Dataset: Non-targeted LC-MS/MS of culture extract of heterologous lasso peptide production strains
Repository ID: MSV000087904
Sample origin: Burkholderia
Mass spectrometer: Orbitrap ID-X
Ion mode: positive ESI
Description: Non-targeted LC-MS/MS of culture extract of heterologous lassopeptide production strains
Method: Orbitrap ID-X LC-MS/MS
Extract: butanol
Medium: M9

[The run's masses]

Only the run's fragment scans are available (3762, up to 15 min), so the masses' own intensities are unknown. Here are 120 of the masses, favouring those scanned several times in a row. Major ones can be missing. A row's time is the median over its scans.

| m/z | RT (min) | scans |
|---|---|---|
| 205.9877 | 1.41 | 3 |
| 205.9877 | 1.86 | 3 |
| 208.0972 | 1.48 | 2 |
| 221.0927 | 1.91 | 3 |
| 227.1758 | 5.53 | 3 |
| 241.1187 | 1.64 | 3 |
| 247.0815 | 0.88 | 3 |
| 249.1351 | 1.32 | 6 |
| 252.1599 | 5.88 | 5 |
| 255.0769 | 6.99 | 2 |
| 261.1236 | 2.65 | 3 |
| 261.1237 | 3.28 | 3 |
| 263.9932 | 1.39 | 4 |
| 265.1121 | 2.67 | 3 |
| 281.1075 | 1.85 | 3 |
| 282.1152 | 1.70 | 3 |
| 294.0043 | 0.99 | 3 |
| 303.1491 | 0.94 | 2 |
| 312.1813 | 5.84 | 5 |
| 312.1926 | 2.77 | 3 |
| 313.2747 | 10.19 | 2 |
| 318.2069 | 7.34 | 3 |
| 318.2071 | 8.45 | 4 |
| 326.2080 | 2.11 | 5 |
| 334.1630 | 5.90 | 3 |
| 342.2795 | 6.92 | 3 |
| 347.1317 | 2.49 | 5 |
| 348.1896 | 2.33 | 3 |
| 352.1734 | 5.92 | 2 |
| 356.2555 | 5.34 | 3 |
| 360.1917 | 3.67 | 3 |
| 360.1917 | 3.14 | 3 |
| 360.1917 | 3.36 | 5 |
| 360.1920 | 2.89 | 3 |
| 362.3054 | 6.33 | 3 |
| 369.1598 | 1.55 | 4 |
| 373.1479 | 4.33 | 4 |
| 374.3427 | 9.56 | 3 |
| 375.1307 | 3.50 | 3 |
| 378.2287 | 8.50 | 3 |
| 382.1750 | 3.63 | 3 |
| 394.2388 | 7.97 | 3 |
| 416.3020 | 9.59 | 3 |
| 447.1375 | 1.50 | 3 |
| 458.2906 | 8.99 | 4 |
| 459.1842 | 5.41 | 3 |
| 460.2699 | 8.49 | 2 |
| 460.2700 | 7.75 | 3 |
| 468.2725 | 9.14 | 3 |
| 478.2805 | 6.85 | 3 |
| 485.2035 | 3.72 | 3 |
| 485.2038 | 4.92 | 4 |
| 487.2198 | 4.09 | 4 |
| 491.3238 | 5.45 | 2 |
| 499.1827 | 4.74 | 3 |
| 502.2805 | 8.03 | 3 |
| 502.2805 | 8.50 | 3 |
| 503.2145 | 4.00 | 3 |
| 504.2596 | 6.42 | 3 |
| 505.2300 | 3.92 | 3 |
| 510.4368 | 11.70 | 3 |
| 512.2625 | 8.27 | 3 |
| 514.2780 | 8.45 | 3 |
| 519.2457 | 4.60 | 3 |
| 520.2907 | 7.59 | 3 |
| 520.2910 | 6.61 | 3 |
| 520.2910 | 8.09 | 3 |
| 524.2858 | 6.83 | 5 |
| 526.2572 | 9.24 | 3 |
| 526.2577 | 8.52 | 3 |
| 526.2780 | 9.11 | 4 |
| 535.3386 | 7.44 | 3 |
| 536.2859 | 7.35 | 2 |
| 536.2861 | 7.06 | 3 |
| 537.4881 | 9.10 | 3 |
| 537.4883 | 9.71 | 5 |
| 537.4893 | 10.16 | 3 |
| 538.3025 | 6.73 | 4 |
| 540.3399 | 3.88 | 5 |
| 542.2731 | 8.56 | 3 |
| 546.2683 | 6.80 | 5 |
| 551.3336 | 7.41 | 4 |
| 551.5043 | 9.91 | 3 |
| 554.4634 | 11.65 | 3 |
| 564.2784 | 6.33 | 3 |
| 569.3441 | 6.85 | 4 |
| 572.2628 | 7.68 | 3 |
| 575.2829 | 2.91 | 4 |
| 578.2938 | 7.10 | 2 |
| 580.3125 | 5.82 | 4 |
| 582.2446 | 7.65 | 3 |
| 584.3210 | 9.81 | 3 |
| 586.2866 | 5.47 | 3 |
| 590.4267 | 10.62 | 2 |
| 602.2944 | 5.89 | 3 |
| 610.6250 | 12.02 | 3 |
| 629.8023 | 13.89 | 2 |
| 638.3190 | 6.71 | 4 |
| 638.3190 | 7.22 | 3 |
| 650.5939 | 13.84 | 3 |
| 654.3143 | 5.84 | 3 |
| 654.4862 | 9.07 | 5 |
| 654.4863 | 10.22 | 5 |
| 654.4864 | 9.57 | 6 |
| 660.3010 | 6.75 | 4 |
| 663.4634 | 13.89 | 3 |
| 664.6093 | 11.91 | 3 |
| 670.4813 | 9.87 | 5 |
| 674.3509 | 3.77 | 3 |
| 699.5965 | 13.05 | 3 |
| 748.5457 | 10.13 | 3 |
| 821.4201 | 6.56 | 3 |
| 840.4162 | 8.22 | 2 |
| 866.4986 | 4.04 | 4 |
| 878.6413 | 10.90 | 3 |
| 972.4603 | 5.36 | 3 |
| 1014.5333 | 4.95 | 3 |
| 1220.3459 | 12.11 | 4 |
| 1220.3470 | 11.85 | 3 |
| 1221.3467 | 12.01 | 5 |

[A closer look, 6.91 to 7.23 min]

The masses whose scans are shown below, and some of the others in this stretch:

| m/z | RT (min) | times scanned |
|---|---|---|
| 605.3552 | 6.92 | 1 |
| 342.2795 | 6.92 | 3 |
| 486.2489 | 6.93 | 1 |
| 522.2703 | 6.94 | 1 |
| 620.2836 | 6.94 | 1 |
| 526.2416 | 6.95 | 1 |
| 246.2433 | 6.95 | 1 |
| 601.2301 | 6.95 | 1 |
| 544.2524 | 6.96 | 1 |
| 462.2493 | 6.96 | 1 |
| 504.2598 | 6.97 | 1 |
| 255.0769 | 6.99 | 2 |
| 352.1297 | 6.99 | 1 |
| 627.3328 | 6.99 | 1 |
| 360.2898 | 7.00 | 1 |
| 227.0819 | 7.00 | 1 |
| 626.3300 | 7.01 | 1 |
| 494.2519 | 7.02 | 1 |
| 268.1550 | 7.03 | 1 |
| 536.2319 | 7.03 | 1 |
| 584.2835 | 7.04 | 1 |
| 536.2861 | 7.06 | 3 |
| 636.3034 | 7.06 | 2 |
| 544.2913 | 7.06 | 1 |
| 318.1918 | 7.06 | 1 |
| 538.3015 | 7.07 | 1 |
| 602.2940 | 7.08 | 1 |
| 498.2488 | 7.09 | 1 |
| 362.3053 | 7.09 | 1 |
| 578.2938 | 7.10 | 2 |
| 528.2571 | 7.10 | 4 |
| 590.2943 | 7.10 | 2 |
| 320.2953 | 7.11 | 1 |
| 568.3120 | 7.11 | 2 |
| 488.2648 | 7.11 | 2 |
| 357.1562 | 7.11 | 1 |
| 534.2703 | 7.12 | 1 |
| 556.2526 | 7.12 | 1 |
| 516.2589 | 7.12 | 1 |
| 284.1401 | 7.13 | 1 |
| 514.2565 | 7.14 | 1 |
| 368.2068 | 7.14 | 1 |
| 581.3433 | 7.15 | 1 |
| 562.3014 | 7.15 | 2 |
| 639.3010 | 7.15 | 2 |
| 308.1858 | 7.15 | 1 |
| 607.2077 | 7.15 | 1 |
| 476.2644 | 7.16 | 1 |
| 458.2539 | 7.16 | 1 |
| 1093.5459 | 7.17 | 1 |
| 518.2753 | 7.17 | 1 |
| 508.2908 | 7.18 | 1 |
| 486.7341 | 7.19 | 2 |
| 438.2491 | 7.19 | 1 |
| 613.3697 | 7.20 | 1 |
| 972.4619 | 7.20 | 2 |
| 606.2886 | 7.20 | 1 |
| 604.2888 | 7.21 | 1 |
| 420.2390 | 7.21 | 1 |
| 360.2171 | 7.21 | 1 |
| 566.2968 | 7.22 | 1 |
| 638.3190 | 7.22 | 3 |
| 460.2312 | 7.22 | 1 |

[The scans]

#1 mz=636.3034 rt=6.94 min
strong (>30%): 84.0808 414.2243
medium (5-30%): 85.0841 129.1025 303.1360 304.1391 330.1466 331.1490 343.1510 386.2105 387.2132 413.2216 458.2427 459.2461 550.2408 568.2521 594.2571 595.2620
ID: Best ion formula, uncertain: C33H42N5O8+. Another ion of the same compound would help confirm this.
Annotated peaks:
595.2620: C30H37N5O8+•
594.2571: C30H36N5O8+ (loss of C3H6)
568.2521: C29H36N4O8+•
550.2408: C29H34N4O7+•
459.2461: C20H35N4O8+
458.2427: C28H32N3O3+
414.2243: C19H32N3O7+
413.2216: C27H29N2O2+
387.2132: C18H31N2O7+
386.2105: C26H28NO2+
343.1510: C15H23N2O7+
304.1391: C13H22NO7+
303.1360: C19H17N3O+•
129.1025: C6H13N2O+
84.0808: C5H10N+

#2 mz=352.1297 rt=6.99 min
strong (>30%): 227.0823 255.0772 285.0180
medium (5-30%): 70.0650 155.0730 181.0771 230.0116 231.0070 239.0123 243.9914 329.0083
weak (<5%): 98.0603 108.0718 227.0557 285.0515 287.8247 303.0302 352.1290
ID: Likely formula C19H17N3O4 ([M+H]+, ion C19H18N3O4+).
Annotated peaks:
352.1290: precursor
255.0772: C14H11N2O3+ (loss of C5H7NO)
227.0823: C13H11N2O2+
155.0730: C11H9N+•
70.0650: C4H8N+
Candidates for C19H17N3O4 [M+H]+, with the chance of each:
CC(=O)c1nc(C(=O)N2CCCC2C(=O)O)cc2c1[nH]c1ccccc12 (in silico) (14%)
none of these (86%)

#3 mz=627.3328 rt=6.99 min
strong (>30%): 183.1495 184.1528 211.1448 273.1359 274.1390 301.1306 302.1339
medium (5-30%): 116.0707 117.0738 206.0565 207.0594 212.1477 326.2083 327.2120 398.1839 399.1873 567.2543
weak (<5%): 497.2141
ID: Likely formula C31H43N7O7 ([M+H]+, ion C31H44N7O7+). What was isolated is the M+1 isotope of that ion.

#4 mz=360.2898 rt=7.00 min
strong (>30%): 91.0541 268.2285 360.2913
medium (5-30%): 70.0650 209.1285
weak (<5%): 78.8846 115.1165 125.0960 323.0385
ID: Likely formula C23H38NO2 ([M]+, ion C23H38NO2+).
Annotated peaks:
360.2913: precursor
125.0960: C8H13O+
91.0541: C7H7+
70.0650: C4H8N+

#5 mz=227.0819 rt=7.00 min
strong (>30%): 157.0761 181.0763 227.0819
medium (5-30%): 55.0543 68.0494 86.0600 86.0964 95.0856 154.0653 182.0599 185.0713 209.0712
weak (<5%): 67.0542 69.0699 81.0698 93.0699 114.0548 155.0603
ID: Ion formula C13H11N2O2+; adduct and structure open.
Annotated peaks:
227.0819: precursor
209.0712: C13H9N2O+ (loss of H2O)
185.0713: C11H9N2O+ (loss of C2H2O)
182.0599: C12H8NO+ (loss of CH3NO)
181.0763: C12H9N2+ (loss of CH2O2)
157.0761: C10H9N2+ (loss of C3H2O2)
155.0603: C10H7N2+ (loss of C3H4O2)
154.0653: C11H8N+ (loss of C2H3NO2)
68.0494: C4H6N+
67.0542: C5H7+

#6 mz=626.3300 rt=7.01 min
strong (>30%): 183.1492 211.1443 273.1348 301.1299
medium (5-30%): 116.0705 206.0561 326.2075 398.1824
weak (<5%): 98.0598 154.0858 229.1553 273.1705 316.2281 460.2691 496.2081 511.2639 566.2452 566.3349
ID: Likely formula C31H43N7O7 ([M+H]+, ion C31H44N7O7+).
Annotated peaks:
398.1824: C20H24N5O4+
326.2075: C16H28N3O4+
301.1299: C15H17N4O3+
273.1348: C14H17N4O2+
229.1553: C11H21N2O3+
211.1443: C11H19N2O2+
206.0561: C9H8N3O3+
183.1492: C10H19N2O+
116.0705: C5H10NO2+

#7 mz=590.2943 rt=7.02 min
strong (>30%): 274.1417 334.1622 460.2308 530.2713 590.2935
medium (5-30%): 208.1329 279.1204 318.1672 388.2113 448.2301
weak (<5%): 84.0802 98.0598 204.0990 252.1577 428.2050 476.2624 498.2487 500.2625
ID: Likely formula C29H45NO10 ([M+Na]+, ion C29H45NNaO10+).
Annotated peaks:
590.2935: precursor
530.2713: C27H41NNaO8+ (loss of C2H4O2)
498.2487: C28H36NO7+
476.2624: C24H39NNaO7+
460.2308: C23H35NNaO7+
448.2301: C22H35NNaO7+
428.2050: C22H31NNaO6+
388.2113: C22H30NO5+
334.1622: C16H25NNaO5+
318.1672: C16H25NNaO4+
279.1204: C13H20NaO5+
274.1417: C14H21NNaO3+
252.1577: C12H23NNaO3+
208.1329: C12H18NO2+
204.0990: C10H15NNaO2+
98.0598: C5H8NO+
84.0802: C5H10N+

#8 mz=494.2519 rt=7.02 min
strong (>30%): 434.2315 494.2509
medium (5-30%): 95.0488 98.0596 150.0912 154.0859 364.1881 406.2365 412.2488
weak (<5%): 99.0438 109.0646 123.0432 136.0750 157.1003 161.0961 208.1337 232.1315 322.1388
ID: Low-mass fragments fit 154.0859 C8H12NO2+, 150.0912 C9H12NO+, 109.0646 C7H9O+, 99.0438 C5H7O2+, 95.0488 C6H7O+.

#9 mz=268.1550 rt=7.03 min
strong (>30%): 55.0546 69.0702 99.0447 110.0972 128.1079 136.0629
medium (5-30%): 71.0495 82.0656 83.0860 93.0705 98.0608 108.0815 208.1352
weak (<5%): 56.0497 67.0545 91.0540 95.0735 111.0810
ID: Ion formula C14H22NO4+; adduct and structure open.
Annotated peaks:
128.1079: C7H14NO+
110.0972: C7H12N+
108.0815: C7H10N+
99.0447: C5H7O2+
98.0608: C5H8NO+
93.0705: C7H9+
83.0860: C6H11+
82.0656: C5H8N+
71.0495: C4H7O+
69.0702: C5H9+
55.0546: C4H7+

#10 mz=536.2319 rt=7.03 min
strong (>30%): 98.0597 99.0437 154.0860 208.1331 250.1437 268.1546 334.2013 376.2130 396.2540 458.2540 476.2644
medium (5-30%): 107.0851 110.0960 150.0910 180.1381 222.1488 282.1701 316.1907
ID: Tentative formulas, best first: C27H38NO8S+, score 0.66. Under C27H38NO8S+: fragment formulas: 476.2644 C26H38NO7+, 458.2540 C26H36NO6+, 396.2540 C25H34NO3+, 376.2130 C21H30NO5+, 334.2013 C19H28NO4+, 316.1907 C19H26NO3+, 282.1701 C15H24NO4+, 268.1546 C14H22NO4+, 250.1437 C14H20NO3+, 222.1488 C13H20NO2+, 208.1331 C12H18NO2+, 180.1381 C11H18NO+, 154.0860 C8H12NO2+, 150.0910 C9H12NO+, 110.0960 C7H12N+, 107.0851 C8H11+, 99.0437 C5H7O2+, 98.0597 C5H8NO+.

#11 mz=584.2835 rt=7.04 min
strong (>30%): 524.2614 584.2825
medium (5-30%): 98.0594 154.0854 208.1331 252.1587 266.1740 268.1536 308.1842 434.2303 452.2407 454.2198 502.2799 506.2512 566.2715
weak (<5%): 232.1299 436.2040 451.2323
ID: Likely formula C30H43NO9 ([M+Na]+, ion C30H43NNaO9+). Likely class: Organooxygen compounds.
Annotated peaks:
584.2825: precursor
566.2715: C30H41NNaO8+ (loss of H2O)
524.2614: C28H39NNaO7+ (loss of C2H4O2)
506.2512: C28H37NNaO6+ (loss of C2H6O3)
502.2799: C28H40NO7+ (loss of C2H3NaO2)
454.2198: C24H33NNaO6+
452.2407: C25H35NNaO5+
451.2323: C24H35O8+
434.2303: C25H33NNaO4+
308.1842: C15H27NNaO4+
268.1536: C14H22NO4+
252.1587: C14H22NO3+
232.1299: C12H19NNaO2+
208.1331: C12H18NO2+
154.0854: C8H12NO2+
98.0594: C5H8NO+

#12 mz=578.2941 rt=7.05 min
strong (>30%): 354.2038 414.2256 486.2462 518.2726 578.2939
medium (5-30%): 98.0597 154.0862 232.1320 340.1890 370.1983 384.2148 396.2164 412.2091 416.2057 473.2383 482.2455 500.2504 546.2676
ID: Likely formula C28H45NO10 ([M+Na]+, ion C28H45NNaO10+).
Annotated peaks:
578.2939: precursor
546.2676: C27H41NNaO9+ (loss of CH4O)
518.2726: C26H41NNaO8+ (loss of C2H4O2)
500.2504: C24H38NO10+ (loss of C4H7Na)
486.2462: C25H37NNaO7+ (loss of C3H8O3)
473.2383: C23H37O10+
416.2057: C21H31NNaO6+
414.2256: C22H33NNaO5+
412.2091: C22H31NNaO5+
384.2148: C21H31NNaO4+
370.1983: C20H29NNaO4+
354.2038: C20H29NNaO3+
340.1890: C19H27NNaO3+
154.0862: C8H12NO2+
98.0597: C5H8NO+

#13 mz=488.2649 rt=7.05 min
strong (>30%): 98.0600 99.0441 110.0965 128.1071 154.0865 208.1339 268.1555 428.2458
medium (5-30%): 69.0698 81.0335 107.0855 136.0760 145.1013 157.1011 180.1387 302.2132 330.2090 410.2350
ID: Ion formula C27H38NO7+; adduct and structure open.
Annotated peaks:
208.1339: C12H18NO2+
180.1387: C11H18NO+
157.1011: C12H13+
154.0865: C8H12NO2+
145.1013: C11H13+
136.0760: C8H10NO+
128.1071: C7H14NO+
110.0965: C7H12N+
107.0855: C8H11+
99.0441: C5H7O2+
98.0600: C5H8NO+
81.0335: C5H5O+
69.0698: C5H9+
Candidates, with the chance of each:
CC(=O)OC(C)C=CC(=O)NC1CC(C)C(CC=C(C)C=CC2OC(C)(O)C(O)C3(CO3)C2O)OC1C as [M+H-2H2O]+ (6%)
CC(=O)OC(C)C=CC(=O)NC1CC(C)C(CC=C(C)C=CC2OC(C)(O)CC3(CO3)C2=O)OC1C as [M+H-H2O]+ (in silico) (5%)
none of these (89%)

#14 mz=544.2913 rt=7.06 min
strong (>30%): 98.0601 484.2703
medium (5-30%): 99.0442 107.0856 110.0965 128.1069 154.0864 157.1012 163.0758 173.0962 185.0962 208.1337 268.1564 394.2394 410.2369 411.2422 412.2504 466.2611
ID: Appears at about the same time as scan 11, and together they fit one molecule, C30H43NO9, as [M+Na]+ there and [M+H-H2O]+ here. That would make the ion C30H42NO8+.
Annotated peaks:
484.2703: C28H38NO6+ (loss of C2H4O2)
208.1337: C12H18NO2+
185.0962: C13H13O+
173.0962: C12H13O+
163.0758: C10H11O2+
157.1012: C12H13+
154.0864: C8H12NO2+
128.1069: C7H14NO+
110.0965: C7H12N+
107.0856: C8H11+
99.0442: C5H7O2+
98.0601: C5H8NO+

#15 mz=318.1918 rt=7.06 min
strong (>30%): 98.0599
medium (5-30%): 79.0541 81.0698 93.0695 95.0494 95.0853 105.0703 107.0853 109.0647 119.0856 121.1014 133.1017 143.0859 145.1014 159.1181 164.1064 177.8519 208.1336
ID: Best ion formula, uncertain: C15H28NO6+.
Annotated peaks:
208.1336: C12H18NO2+
164.1064: C10H14NO+
145.1014: C11H13+
143.0859: C11H11+
133.1017: C10H13+
121.1014: C9H13+
119.0856: C9H11+
109.0647: C7H9O+
107.0853: C8H11+
105.0703: C8H9+
98.0599: C5H8NO+
95.0853: C7H11+
95.0494: C6H7O+
93.0695: C7H9+
81.0698: C6H9+
79.0541: C6H7+

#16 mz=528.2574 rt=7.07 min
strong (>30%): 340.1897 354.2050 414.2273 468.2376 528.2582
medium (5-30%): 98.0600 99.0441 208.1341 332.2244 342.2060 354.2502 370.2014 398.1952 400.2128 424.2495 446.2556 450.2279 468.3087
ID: Likely formula C27H39NO8 ([M+Na]+, ion C27H39NNaO8+).
Annotated peaks:
528.2582: precursor
468.2376: C27H34NO6+
450.2279: C27H32NO5+
424.2495: C26H34NO4+
414.2273: C24H32NO5+
400.2128: C23H30NO5+
370.2014: C22H28NO4+
342.2060: C21H28NO3+
340.1897: C21H26NO3+
208.1341: C12H18NO2+
99.0441: C5H7O2+
98.0600: C5H8NO+

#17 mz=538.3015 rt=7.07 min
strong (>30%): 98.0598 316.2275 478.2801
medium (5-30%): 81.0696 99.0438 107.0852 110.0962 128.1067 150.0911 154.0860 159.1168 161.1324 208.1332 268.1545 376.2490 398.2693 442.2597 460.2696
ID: Ion formula C28H44NO9+; adduct and structure open.
Annotated peaks:
478.2801: C26H40NO7+ (loss of C2H4O2)
460.2696: C26H38NO6+ (loss of C2H6O3)
442.2597: C26H36NO5+
398.2693: C25H36NO3+
376.2490: C22H34NO4+
316.2275: C20H30NO2+
268.1545: C14H22NO4+
208.1332: C12H18NO2+
161.1324: C12H17+
159.1168: C12H15+
154.0860: C8H12NO2+
150.0911: C9H12NO+
128.1067: C7H14NO+
110.0962: C7H12N+
107.0852: C8H11+
99.0438: C5H7O2+
98.0598: C5H8NO+
81.0696: C6H9+

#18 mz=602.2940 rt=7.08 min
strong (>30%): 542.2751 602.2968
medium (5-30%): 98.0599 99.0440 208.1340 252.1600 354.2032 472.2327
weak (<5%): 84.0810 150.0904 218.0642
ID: Likely formula C30H45NO10 ([M+Na]+, ion C30H45NNaO10+).
Annotated peaks:
602.2968: precursor
542.2751: C30H40NO8+
472.2327: C26H34NO7+
354.2032: C20H29NNaO3+
252.1600: C14H22NO3+
208.1340: C12H18NO2+
99.0440: C5H7O2+
98.0599: C5H8NO+
84.0810: C5H10N+

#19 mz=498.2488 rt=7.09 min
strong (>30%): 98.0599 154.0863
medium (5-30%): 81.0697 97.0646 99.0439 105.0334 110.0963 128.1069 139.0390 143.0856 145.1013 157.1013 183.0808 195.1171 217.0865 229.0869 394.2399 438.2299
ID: Best ion formula, uncertain: C28H36NO7+.
Annotated peaks:
229.0869: C14H13O3+
217.0865: C13H13O3+
195.1171: C15H15+
183.0808: C13H11O+
157.1013: C12H13+
154.0863: C8H12NO2+
145.1013: C11H13+
143.0856: C11H11+
139.0390: C7H7O3+
128.1069: C7H14NO+
110.0963: C7H12N+
105.0334: C7H5O+
99.0439: C5H7O2+
98.0599: C5H8NO+
97.0646: C6H9O+
81.0697: C6H9+

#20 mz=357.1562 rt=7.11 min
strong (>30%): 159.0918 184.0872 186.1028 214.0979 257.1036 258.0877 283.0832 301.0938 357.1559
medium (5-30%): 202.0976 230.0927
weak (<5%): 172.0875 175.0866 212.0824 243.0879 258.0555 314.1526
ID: Likely formula C18H20N4O4 ([M+H]+, ion C18H21N4O4+).
Annotated peaks:
357.1559: precursor
301.0938: C14H13N4O4+ (loss of C4H8)
283.0832: C14H11N4O3+ (loss of C4H10O)
258.0877: C13H12N3O3+ (loss of C5H9NO)
257.1036: C13H13N4O2+
230.0927: C12H12N3O2+
214.0979: C12H12N3O+
202.0976: C11H12N3O+
186.1028: C11H12N3+
184.0872: C11H10N3+
159.0918: C10H11N2+
Candidates for C18H20N4O4 [M+H]+, with the chance of each:
CCCCOC(=O)Cn1c2nc(=O)[nH]c(=O)c-2nc2cc(C)c(C)cc21 (in silico) (14%)
none of these (86%)

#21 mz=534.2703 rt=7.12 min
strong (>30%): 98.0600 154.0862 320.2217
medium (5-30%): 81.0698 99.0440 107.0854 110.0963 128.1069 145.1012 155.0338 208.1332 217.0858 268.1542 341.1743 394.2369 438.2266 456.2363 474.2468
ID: Likely formula C28H39NO9 ([M+H]+, ion C28H40NO9+).
Annotated peaks:
456.2363: C23H36O9+•
438.2266: C26H32NO5+
394.2369: C25H32NO3+
341.1743: C21H25O4+
320.2217: C19H30NO3+
268.1542: C14H22NO4+
217.0858: C13H13O3+
208.1332: C12H18NO2+
155.0338: C7H7O4+
154.0862: C8H12NO2+
145.1012: C11H13+
128.1069: C7H14NO+
110.0963: C7H12N+
107.0854: C8H11+
99.0440: C5H7O2+
98.0600: C5H8NO+
81.0698: C6H9+

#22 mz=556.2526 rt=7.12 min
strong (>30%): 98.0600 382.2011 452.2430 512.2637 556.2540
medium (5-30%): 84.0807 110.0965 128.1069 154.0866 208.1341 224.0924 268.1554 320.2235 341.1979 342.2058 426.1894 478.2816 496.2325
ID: Elutes with scan 21, and the two masses fit one molecule, C28H39NO9, as [M+H]+ there and [M+Na]+ here. That would make the ion C28H39NNaO9+.
Annotated peaks:
556.2540: precursor
512.2637: C27H39NNaO7+ (loss of CO2)
452.2430: C27H34NO5+
426.1894: C22H29NNaO6+
382.2011: C23H28NO4+
342.2058: C21H28NO3+
341.1979: C21H27NO3+•
268.1554: C14H22NO4+
224.0924: C11H14NO4+
208.1341: C12H18NO2+
154.0866: C8H12NO2+
128.1069: C7H14NO+
110.0965: C7H12N+
98.0600: C5H8NO+
84.0807: C5H10N+

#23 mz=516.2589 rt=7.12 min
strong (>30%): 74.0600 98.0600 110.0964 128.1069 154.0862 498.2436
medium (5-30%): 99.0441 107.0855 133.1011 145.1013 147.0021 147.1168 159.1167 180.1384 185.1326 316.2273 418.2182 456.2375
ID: Best ion formula, uncertain: C28H38NO8+. Another ion of the same compound would help confirm this.
Annotated peaks:
456.2375: C26H34NO6+ (loss of C2H4O2)
316.2273: C20H30NO2+
185.1326: C14H17+
180.1384: C11H18NO+
159.1167: C12H15+
154.0862: C8H12NO2+
147.1168: C11H15+
145.1013: C11H13+
133.1011: C10H13+
128.1069: C7H14NO+
110.0964: C7H12N+
107.0855: C8H11+
99.0441: C5H7O2+
98.0600: C5H8NO+
74.0600: C3H8NO+

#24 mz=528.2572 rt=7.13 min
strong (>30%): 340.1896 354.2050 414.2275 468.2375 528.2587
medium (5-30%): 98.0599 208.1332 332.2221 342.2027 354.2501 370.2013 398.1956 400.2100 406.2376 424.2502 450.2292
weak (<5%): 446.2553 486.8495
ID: Likely formula C27H39NO8 ([M+Na]+, ion C27H39NNaO8+).
Annotated peaks:
528.2587: precursor
450.2292: C27H32NO5+
446.2553: C25H36NO6+ (loss of C2H3NaO2)
414.2275: C24H32NO5+
406.2376: C26H32NO3+
400.2100: C21H31NNaO5+
398.1956: C23H28NO5+
370.2013: C22H28NO4+
342.2027: C19H29NNaO3+
332.2221: C20H30NO3+
208.1332: C12H18NO2+
98.0599: C5H8NO+

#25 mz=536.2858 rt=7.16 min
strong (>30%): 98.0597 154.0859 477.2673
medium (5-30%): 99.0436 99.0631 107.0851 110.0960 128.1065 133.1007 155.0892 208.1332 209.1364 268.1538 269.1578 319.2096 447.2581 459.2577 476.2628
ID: Ion formula C28H42NO9+; adduct and structure open.
Annotated peaks:
476.2628: C26H38NO7+ (loss of C2H4O2)
459.2577: C23H39O9+ (loss of C5H3N)
447.2581: C22H39O9+ (loss of C6H3N)
268.1538: C14H22NO4+
208.1332: C12H18NO2+
154.0859: C8H12NO2+
133.1007: C10H13+
128.1065: C7H14NO+
110.0960: C7H12N+
107.0851: C8H11+
99.0436: C5H7O2+
98.0597: C5H8NO+

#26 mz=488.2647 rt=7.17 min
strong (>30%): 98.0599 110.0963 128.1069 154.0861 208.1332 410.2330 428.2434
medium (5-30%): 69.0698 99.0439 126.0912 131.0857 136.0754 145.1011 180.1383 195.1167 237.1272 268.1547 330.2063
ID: Level 3: related to the [M+H-2H2O]+ ion of a known compound, CC(=O)OC(C)C=CC(=O)NC1CC(C)C(CC=C(C)C=CC2OC(C)(O)CC3(CO3)C2O)OC1C, with +O (+15.9949 Da). (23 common, 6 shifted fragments) That gives C27H38NO7+. Treat the relationship as a lead only.
Annotated peaks:
428.2434: C25H34NO5+ (loss of C2H4O2)
410.2330: C25H32NO4+ (loss of C2H6O3)
330.2063: C20H28NO3+
268.1547: C14H22NO4+
237.1272: C17H17O+
208.1332: C12H18NO2+
195.1167: C15H15+
180.1383: C11H18NO+
154.0861: C8H12NO2+
145.1011: C11H13+
131.0857: C10H11+
128.1069: C7H14NO+
126.0912: C7H12NO+
110.0963: C7H12N+
99.0439: C5H7O2+
98.0599: C5H8NO+
69.0698: C5H9+

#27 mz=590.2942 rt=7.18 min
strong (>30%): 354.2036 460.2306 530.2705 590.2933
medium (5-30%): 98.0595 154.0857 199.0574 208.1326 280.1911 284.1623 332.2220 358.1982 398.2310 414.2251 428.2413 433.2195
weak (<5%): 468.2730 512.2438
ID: Likely formula C29H45NO10 ([M+Na]+, ion C29H45NNaO10+). Likely class: Organooxygen compounds.
Annotated peaks:
590.2933: precursor
530.2705: C27H41NNaO8+ (loss of C2H4O2)
460.2306: C23H35NNaO7+
433.2195: C22H34NaO7+
428.2413: C23H35NNaO5+
414.2251: C22H33NNaO5+
398.2310: C22H33NNaO4+
358.1982: C19H29NNaO4+
354.2036: C20H29NNaO3+
332.2220: C20H30NO3+
284.1623: C16H23NNaO2+
280.1911: C16H26NO3+
208.1326: C12H18NO2+
199.0574: C7H12NaO5+
154.0857: C8H12NO2+
98.0595: C5H8NO+

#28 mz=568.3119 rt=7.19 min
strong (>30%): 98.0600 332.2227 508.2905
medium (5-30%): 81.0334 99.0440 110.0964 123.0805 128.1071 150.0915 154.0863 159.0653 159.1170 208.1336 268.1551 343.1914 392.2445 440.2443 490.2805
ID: Comes out with scan 7, and together they fit one molecule, C29H45NO10, as [M+Na]+ there and [M+H]+ here. So this ion is probably C29H46NO10+.
Annotated peaks:
508.2905: C27H42NO8+ (loss of C2H4O2)
490.2805: C27H40NO7+ (loss of C2H6O3)
440.2443: C26H34NO5+
392.2445: C22H34NO5+
343.1914: C21H27O4+
332.2227: C20H30NO3+
268.1551: C14H22NO4+
208.1336: C12H18NO2+
159.1170: C12H15+
159.0653: C7H11O4+
154.0863: C8H12NO2+
150.0915: C9H12NO+
128.1071: C7H14NO+
123.0805: C8H11O+
110.0964: C7H12N+
99.0440: C5H7O2+
98.0600: C5H8NO+
81.0334: C5H5O+
Candidates for C29H45NO10 [M+H]+, with the chance of each:
COC(=O)CC1CC(O)(CO)C(O)C(C=CC(C)=CCC2OC(C)C(NC(=O)C=CC(C)OC(C)=O)CC2C)O1 (in silico) (10%)
none of these (90%)

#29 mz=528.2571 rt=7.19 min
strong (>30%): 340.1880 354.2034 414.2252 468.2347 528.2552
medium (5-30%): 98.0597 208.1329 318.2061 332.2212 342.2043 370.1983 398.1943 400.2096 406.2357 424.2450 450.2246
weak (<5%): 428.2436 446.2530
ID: Likely formula C27H39NO8 ([M+Na]+, ion C27H39NNaO8+).
Annotated peaks:
528.2552: precursor
468.2347: C25H35NNaO6+ (loss of C2H4O2)
450.2246: C25H33NNaO5+ (loss of C2H6O3)
428.2436: C25H34NO5+
424.2450: C24H35NNaO4+
414.2252: C22H33NNaO5+
406.2357: C24H33NNaO3+
400.2096: C21H31NNaO5+
398.1943: C21H29NNaO5+
370.1983: C20H29NNaO4+
354.2034: C20H29NNaO3+
342.2043: C19H29NNaO3+
340.1880: C19H27NNaO3+
332.2212: C20H30NO3+
318.2061: C19H28NO3+
208.1329: C12H18NO2+
98.0597: C5H8NO+

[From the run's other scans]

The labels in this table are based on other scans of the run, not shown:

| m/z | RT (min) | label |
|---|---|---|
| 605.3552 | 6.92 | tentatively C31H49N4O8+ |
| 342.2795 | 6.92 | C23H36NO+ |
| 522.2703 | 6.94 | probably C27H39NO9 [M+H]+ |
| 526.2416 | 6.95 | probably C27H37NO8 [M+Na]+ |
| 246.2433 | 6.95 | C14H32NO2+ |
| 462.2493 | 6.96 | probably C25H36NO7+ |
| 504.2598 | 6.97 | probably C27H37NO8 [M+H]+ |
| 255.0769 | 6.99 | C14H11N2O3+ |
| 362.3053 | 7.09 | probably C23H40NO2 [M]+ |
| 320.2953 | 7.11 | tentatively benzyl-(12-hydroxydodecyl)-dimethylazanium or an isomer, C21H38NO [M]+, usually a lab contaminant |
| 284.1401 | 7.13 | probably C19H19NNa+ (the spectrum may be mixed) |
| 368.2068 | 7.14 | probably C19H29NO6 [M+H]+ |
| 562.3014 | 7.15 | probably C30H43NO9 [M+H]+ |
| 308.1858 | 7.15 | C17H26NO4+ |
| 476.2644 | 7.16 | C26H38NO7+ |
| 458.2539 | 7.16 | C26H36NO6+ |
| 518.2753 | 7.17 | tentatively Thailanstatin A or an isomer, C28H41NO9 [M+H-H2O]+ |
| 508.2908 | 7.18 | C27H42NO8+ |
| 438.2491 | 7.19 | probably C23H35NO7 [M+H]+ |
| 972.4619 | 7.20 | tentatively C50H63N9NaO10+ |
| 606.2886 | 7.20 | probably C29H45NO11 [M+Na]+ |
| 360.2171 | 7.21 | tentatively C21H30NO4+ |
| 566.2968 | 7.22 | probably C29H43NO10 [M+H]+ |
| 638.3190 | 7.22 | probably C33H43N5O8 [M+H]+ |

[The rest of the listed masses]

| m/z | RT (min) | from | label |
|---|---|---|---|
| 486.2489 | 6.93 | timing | probably [M+H-2H2O]+ of the molecule that gives 522.2703 (C27H39NO9) |
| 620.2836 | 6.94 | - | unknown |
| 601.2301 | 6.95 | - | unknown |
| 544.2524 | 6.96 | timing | probably [M+Na]+ of the molecule that gives 522.2703 (C27H39NO9) |
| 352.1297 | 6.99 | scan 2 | probably C19H17N3O4 [M+H]+ |
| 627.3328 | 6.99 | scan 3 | perhaps an isotope peak of C31H44N7O7+ |
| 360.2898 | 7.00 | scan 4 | probably C23H38NO2 [M]+ |
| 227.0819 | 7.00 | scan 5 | C13H11N2O2+ |
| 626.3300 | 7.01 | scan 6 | probably C31H43N7O7 [M+H]+ |
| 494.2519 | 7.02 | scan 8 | unknown |
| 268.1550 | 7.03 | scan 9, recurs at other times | C14H22NO4+ (perhaps background, or a peak's tail) |
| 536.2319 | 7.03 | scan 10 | unknown |
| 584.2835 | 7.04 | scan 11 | probably C30H43NO9 [M+Na]+ |
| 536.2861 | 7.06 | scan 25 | C28H42NO9+ |
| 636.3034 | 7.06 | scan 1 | tentatively C33H42N5O8+ |
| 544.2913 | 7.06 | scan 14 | tentatively C30H42NO8+ |
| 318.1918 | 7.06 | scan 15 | tentatively C15H28NO6+ |
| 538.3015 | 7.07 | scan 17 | C28H44NO9+ |
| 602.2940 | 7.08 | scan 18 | probably C30H45NO10 [M+Na]+ |
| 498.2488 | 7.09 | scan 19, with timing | probably [M+H-2H2O]+ of the molecule that gives 534.2703 (C28H39NO9) |
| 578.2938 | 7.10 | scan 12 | probably C28H45NO10 [M+Na]+ |
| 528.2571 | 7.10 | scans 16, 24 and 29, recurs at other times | probably C27H39NO8 [M+Na]+ (perhaps background, or a peak's tail) |
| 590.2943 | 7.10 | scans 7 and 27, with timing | probably [M+Na]+ of the molecule that gives 568.3120 (C29H45NO10) |
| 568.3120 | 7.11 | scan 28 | probably C29H45NO10 [M+H]+ |
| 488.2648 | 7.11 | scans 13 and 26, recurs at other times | C27H38NO7+ (perhaps background, or a peak's tail) |
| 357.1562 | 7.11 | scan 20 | probably C18H20N4O4 [M+H]+ |
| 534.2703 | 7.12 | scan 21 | probably C28H39NO9 [M+H]+ |
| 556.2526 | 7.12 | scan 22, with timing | probably [M+Na]+ of the molecule that gives 534.2703 (C28H39NO9) |
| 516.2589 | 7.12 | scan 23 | tentatively C28H38NO8+ |
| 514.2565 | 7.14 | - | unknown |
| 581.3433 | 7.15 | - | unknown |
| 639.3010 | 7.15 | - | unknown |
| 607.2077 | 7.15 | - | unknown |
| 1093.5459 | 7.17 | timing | probably [2M+Na]+ of the molecule that gives 518.2753 (tentatively Thailanstatin A or an isomer) |
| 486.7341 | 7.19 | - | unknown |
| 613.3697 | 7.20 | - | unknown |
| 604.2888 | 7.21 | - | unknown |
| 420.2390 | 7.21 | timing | probably [M+H-H2O]+ of the molecule that gives 438.2491 (C23H35NO7) |
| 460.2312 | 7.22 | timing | probably [M+Na]+ of the molecule that gives 438.2491 (C23H35NO7) |

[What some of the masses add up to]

- At 6.94 min, 3 masses probably come from one molecule, C27H39NO9: 522.2703 [M+H]+, 544.2524 [M+Na]+ and 486.2489 [M+H-2H2O]+.
- At 7.11 min, 2 masses probably come from one molecule, C29H45NO10: 568.3120 [M+H]+ and 590.2943 [M+Na]+.
- At 7.12 min, 3 masses probably come from one molecule, C28H39NO9: 534.2703 [M+H]+, 556.2526 [M+Na]+ and 498.2488 [M+H-2H2O]+.
- At 7.17 min, 2 masses probably come from one molecule, tentatively Thailanstatin A or an isomer (C28H41NO9): 518.2753 [M+H-H2O]+ and 1093.5459 [2M+Na]+.
- At 7.19 min, 3 masses probably come from one molecule, C23H35NO7: 438.2491 [M+H]+, 460.2312 [M+Na]+ and 420.2390 [M+H-H2O]+.